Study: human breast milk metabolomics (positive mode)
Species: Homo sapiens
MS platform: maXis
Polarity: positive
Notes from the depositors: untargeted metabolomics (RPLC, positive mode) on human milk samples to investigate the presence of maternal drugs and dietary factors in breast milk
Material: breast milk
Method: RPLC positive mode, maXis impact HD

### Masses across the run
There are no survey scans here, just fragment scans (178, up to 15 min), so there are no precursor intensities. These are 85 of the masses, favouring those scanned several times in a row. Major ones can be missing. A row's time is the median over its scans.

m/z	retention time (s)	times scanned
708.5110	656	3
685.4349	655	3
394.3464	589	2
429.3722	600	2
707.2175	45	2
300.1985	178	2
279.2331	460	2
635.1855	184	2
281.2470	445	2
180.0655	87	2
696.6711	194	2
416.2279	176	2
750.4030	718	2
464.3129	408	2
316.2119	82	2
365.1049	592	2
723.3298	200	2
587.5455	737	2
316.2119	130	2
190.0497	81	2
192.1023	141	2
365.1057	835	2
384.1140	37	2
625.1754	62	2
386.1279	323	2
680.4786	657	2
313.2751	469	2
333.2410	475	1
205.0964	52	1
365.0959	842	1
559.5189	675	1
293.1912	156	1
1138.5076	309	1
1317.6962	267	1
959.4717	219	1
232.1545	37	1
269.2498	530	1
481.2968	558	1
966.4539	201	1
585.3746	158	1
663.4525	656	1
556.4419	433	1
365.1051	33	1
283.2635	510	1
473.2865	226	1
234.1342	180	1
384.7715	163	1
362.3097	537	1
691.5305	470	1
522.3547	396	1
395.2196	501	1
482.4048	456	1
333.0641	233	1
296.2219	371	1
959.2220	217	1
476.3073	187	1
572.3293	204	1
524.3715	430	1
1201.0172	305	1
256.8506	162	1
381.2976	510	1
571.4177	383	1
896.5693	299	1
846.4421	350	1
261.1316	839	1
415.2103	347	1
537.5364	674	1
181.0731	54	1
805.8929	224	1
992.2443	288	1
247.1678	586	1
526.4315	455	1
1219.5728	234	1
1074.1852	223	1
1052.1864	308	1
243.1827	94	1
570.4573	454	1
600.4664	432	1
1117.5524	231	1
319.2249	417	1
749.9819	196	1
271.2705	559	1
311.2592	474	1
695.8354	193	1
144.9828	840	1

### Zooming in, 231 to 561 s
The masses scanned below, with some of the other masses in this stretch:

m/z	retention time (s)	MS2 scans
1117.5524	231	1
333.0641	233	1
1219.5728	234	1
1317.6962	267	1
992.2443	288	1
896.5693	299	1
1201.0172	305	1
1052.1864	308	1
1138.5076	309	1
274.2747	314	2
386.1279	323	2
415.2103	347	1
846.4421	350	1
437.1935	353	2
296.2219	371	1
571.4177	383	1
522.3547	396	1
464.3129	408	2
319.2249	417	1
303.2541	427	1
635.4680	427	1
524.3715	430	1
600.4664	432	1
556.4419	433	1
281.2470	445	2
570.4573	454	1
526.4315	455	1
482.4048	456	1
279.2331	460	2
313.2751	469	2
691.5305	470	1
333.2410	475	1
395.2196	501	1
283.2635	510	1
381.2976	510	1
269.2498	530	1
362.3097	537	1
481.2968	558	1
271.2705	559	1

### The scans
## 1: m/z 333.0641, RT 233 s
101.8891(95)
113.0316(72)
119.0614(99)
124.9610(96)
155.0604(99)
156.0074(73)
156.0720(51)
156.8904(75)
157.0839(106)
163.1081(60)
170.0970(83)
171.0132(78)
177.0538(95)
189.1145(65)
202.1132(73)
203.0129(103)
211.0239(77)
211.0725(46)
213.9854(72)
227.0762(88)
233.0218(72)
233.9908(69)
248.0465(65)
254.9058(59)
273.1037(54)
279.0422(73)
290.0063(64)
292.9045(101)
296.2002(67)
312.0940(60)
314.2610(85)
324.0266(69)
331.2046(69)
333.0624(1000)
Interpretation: The ion is C12H14N4NaO4S+. Confidence 0.97. Class: Benzene and substituted derivatives. Another ion of the same compound would help confirm this.
Peak formulas, by exact mass:
333.0624 precursor
248.0465 C9H11N3NaO2S+ loss of C3H3NO2
211.0725 C9H11N2O4+ loss of C3H3N2NaS
189.1145 C10H13N4+ loss of C2HNaO4S
119.0614 C7H7N2+
113.0316 C2H6N2NaO2+

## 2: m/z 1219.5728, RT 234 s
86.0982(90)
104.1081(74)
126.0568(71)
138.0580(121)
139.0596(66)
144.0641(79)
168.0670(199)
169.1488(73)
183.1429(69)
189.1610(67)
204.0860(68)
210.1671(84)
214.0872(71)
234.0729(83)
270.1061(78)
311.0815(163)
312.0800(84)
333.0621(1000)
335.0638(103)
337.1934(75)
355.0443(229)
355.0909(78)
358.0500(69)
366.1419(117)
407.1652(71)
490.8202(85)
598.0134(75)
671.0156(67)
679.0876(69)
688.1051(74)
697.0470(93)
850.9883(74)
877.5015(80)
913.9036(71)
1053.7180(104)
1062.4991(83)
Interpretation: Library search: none. No formula scored well. By mass alone: 126.0568 C6H8NO2+, 104.1081 C5H14NO+, 86.0982 C5H12N+.

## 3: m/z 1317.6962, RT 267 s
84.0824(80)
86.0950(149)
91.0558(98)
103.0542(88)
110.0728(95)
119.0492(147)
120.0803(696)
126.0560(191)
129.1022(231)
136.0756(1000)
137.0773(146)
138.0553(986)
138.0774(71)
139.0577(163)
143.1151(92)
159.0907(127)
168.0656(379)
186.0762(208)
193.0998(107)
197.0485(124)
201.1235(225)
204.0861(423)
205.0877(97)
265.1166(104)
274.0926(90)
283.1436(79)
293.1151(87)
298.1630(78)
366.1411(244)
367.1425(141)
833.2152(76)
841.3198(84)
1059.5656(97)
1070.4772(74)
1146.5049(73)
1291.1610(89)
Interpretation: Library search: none. No formula scored well. By mass alone: 86.0950 C5H12N+, 84.0824 C5H10N+.

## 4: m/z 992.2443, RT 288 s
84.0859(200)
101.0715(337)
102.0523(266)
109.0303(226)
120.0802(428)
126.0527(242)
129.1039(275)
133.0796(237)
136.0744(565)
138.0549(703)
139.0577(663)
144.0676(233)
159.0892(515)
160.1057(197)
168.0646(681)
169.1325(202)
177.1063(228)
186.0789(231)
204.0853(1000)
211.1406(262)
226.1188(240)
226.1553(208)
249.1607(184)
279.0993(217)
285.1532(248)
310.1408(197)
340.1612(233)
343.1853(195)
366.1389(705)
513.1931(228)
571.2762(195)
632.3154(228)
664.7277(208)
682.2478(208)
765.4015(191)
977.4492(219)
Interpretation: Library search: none. No formula scored well. By mass alone: 129.1039 C6H13N2O+, 101.0715 C4H9N2O+.

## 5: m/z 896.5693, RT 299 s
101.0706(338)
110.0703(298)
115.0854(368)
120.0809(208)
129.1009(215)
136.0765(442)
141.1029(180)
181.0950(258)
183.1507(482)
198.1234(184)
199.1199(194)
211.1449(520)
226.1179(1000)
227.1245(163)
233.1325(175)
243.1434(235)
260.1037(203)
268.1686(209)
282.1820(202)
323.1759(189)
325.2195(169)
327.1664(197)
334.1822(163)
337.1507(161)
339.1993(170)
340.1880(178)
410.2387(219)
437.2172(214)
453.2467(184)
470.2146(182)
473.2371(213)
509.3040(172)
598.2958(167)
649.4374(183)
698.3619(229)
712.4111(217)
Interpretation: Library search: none. No formula scored well. By mass alone: 115.0854 C5H11N2O+, 101.0706 C4H9N2O+.

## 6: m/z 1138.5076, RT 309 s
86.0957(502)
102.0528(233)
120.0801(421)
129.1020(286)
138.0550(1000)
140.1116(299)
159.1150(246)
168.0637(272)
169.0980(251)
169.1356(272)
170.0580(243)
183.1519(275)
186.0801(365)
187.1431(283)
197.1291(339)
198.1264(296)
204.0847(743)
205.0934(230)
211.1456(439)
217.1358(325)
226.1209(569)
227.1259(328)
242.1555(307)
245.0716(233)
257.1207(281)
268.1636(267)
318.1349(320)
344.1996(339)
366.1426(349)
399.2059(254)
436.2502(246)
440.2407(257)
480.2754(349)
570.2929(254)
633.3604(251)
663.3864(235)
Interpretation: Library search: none. No formula scored well. By mass alone: 169.1356 C9H17N2O+, 86.0957 C5H12N+.

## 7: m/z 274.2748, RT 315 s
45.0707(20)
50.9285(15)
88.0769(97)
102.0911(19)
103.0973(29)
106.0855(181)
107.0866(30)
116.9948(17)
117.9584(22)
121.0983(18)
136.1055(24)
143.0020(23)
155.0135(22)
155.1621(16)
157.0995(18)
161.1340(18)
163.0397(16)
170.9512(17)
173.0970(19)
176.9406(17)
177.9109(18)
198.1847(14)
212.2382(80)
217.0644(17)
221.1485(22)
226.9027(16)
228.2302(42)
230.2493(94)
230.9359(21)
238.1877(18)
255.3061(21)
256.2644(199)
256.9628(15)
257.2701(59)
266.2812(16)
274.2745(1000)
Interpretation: Ion C16H36NO2+, likely [M+H]+ of C16H35NO2; structure open. Confidence 0.88.
Structure candidates, most likely first:
0.38 Lauryldiethanolamine, CCCCCCCCCCCCN(CCO)CCO as [M+H]+
0.09 Palmitic acid, CCCCCCCCCCCCCCCC(=O)O as [M+NH4]+
0.53 other
Peak formulas, by exact mass:
274.2745 precursor
256.2644 C16H34NO+ loss of H2O
230.2493 C14H32NO+ loss of C2H4O
212.2382 C14H30N+ loss of C2H6O2
106.0855 C4H12NO2+ loss of C12H24
102.0911 C5H12NO+ loss of C11H24O
88.0769 C4H10NO+ loss of C12H26O
45.0707 C3H9+

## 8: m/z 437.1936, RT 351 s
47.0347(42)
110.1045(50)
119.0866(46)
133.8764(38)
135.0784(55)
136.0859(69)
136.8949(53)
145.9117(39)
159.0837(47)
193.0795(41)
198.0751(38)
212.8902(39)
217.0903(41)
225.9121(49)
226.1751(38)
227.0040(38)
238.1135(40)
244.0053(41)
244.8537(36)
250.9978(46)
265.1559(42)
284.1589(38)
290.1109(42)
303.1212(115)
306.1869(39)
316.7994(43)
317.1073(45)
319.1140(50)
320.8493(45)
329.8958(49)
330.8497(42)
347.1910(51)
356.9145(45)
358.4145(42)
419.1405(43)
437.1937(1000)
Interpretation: Best ion formula, uncertain: C24H30NaO6+.

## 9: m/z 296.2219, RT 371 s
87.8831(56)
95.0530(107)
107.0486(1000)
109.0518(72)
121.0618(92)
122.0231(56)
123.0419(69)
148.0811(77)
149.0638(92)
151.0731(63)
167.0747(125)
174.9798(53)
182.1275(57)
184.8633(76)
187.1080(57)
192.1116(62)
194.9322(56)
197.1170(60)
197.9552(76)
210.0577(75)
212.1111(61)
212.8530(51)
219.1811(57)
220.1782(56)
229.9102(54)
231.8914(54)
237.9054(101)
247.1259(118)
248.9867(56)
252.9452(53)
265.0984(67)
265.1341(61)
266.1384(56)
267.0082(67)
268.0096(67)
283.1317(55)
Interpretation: Best ion formula, uncertain: C17H30NO3+. Confidence 0.80.
Peak formulas, by exact mass:
197.1170 C11H17O3+ loss of C6H13N
122.0231 C6H4NO2+
107.0486 C7H7O+ loss of C10H23NO2

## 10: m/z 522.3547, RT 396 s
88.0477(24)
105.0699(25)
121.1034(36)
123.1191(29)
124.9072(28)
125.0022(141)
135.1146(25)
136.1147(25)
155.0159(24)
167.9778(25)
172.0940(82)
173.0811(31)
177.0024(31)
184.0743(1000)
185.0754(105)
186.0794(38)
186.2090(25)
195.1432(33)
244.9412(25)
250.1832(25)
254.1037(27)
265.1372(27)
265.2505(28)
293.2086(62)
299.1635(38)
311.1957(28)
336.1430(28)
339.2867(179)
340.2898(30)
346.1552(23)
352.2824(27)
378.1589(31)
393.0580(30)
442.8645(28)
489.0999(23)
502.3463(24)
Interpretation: The ion is C26H53NO7P+. Confidence 0.98. Class: Glycerophospholipids.
Peak formulas, by exact mass:
339.2867 C21H39O3+ loss of C5H14NO4P

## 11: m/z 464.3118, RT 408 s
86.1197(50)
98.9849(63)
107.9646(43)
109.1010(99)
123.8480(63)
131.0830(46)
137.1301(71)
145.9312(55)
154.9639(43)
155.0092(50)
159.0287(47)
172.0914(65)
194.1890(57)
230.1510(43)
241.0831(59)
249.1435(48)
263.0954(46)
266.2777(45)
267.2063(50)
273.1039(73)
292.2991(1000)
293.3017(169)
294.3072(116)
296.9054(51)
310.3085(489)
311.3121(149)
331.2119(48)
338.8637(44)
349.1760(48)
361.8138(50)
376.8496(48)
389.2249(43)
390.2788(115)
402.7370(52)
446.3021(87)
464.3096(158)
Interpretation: Ion C23H47NO6P+, likely [M+H]+ of C23H46NO6P; structure open. Confidence 0.91.
Structure candidates for C23H46NO6P [M+H]+, most likely first:
0.14 CCCCCC=CCC=CCCCCCCCCNCCOP(=O)(O)OCC(O)CO (in silico)
0.86 other
Peak formulas, by exact mass:
464.3096 precursor
446.3021 C23H45NO5P+ loss of H2O
390.2788 C20H41NO4P+ loss of C3H6O2
349.1760 C16H30O6P+ loss of C7H17N
310.3085 C20H40NO+ loss of C3H7O5P
292.2991 C20H38N+ loss of C3H9O6P
267.2063 C13H32O3P+ loss of C10H15NO3
241.0831 C8H18O6P+
194.1890 C13H24N+
155.0092 C3H8O5P+
109.1010 C8H13+
98.9849 H4O4P+

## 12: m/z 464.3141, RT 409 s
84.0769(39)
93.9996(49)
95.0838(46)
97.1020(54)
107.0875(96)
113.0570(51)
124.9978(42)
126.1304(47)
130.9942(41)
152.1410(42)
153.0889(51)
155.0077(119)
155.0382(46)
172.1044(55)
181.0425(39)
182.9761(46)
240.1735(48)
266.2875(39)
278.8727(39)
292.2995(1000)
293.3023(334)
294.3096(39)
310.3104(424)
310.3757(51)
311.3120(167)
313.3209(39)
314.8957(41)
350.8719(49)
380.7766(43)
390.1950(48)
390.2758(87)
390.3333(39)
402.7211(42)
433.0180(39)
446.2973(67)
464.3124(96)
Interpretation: Tentatively the lipid LPE O-18:2 (C23H46NO6P, [M+H]+). This scan alone may not settle the call. Confidence 0.55.
Peak formulas, by exact mass:
464.3124 precursor
390.2758 C20H41NO4P+ loss of C3H6O2
310.3104 C20H40NO+ loss of C3H7O5P
292.2995 C20H38N+ loss of C3H9O6P
97.1020 C7H13+

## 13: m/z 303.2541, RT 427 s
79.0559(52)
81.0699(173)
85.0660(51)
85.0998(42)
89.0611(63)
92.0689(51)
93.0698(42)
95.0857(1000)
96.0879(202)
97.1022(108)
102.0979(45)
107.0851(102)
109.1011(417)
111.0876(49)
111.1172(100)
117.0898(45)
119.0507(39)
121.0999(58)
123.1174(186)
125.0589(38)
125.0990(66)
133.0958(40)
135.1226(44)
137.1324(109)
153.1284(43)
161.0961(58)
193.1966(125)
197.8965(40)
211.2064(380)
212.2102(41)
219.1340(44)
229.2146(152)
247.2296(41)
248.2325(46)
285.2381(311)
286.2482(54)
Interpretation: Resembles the [M+H]+ spectrum of MG 16:0 (m/z 331.2843); the precursor differs by -C2H4. Ion C17H35O4+, neutral C17H34O4. Treat the relationship as a lead only.
Peak formulas, by exact mass:
229.2146 C14H29O2+ loss of C3H6O2
211.2064 C14H27O+ loss of C3H8O3
193.1966 C14H25+
137.1324 C10H17+
123.1174 C9H15+
111.1172 C8H15+ loss of C9H20O4
109.1011 C8H13+
97.1022 C7H13+
95.0857 C7H11+
93.0698 C7H9+
85.0998 C6H13+
85.0660 C5H9O+
81.0699 C6H9+
79.0559 C6H7+

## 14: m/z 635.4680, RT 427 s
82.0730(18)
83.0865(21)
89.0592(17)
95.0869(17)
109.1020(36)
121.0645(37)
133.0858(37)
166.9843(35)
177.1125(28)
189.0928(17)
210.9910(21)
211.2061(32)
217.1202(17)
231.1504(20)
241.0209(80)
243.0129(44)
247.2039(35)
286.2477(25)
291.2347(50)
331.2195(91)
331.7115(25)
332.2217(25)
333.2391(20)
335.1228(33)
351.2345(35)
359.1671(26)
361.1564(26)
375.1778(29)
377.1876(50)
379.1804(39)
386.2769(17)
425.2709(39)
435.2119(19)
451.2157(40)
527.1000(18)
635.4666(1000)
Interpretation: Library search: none. No formula scored well. By mass alone: 109.1020 C8H13+, 95.0869 C7H11+, 89.0592 C4H9O2+, 83.0865 C6H11+.

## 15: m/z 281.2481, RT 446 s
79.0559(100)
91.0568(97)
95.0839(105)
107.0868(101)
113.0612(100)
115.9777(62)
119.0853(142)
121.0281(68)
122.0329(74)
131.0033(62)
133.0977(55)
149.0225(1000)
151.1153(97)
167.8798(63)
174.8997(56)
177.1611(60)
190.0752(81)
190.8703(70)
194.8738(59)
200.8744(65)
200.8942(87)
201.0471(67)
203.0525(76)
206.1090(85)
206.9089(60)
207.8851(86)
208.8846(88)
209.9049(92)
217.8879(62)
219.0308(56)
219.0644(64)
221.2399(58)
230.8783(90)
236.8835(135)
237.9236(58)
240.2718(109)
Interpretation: Best ion formula, uncertain: C18H33O2+. This scan alone may not settle the call. Much of the strong signal is not assigned to this ion.

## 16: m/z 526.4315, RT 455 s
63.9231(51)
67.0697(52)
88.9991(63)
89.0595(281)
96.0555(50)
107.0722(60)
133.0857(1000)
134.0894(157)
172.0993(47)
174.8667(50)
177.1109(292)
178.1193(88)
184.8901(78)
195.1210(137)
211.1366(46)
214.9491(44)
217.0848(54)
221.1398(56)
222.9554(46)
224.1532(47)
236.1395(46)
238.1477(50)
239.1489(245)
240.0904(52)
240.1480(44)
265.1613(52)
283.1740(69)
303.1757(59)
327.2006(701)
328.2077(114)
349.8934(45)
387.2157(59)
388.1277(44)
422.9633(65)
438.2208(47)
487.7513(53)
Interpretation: Ion C27H60NO8+, likely [M+NH4]+ of C27H56O8; structure open. Confidence 0.92. Class: Organooxygen compounds.
Structure candidates for C27H56O8 [M+NH4]+, most likely first:
0.17 CCCCCCCCCCCCCOCCOCCOCCOCCOCCOCCOCCO
0.09 CCCCCCCCCCCC(C)OCCOCCOCCOCCOCCOCCOCCO (in silico)
0.74 other
Peak formulas, by exact mass:
327.2006 C14H31O8+ loss of C13H29N
283.1740 C12H27O7+
239.1489 C10H23O6+
107.0722 C4H11O3+

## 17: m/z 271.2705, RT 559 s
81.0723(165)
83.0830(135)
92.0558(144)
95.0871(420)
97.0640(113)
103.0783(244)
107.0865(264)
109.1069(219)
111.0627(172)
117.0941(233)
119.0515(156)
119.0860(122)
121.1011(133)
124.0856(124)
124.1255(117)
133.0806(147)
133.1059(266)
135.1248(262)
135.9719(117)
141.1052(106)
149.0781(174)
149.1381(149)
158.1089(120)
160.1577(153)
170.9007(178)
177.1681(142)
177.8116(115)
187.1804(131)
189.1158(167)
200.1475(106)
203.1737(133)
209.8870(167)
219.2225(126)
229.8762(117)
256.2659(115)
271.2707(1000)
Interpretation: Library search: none. No formula scored well.

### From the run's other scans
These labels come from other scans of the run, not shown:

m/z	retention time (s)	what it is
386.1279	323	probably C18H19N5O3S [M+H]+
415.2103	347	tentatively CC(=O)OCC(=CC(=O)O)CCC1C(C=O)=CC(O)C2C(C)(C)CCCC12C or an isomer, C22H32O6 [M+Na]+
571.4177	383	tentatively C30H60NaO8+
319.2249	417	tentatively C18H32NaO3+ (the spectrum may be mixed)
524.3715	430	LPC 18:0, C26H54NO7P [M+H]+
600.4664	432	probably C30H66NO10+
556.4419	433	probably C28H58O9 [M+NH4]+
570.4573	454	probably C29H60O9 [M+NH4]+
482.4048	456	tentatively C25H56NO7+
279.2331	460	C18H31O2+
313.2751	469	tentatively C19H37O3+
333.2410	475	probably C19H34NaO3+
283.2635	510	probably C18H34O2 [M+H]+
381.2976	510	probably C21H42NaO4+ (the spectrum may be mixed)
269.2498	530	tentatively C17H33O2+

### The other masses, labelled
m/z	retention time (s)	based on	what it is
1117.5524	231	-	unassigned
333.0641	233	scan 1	probably C12H14N4NaO4S+
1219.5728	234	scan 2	unassigned
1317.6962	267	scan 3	unassigned
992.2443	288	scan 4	unassigned
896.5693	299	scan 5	unassigned
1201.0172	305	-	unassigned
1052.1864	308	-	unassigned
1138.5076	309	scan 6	unassigned
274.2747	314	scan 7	probably C16H35NO2 [M+H]+
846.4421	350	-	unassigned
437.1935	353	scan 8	tentatively C24H30NaO6+
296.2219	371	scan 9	tentatively C17H30NO3+
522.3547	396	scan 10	C26H53NO7P+
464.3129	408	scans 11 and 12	tentatively LPE O-18:2, C23H46NO6P [M+H]+
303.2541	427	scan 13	probably C17H34O4 [M+H]+
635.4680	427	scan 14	unassigned
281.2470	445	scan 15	tentatively C18H33O2+ (the spectrum may be mixed)
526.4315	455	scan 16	probably C27H56O8 [M+NH4]+
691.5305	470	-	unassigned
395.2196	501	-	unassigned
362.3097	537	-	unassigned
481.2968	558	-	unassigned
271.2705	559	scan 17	unassigned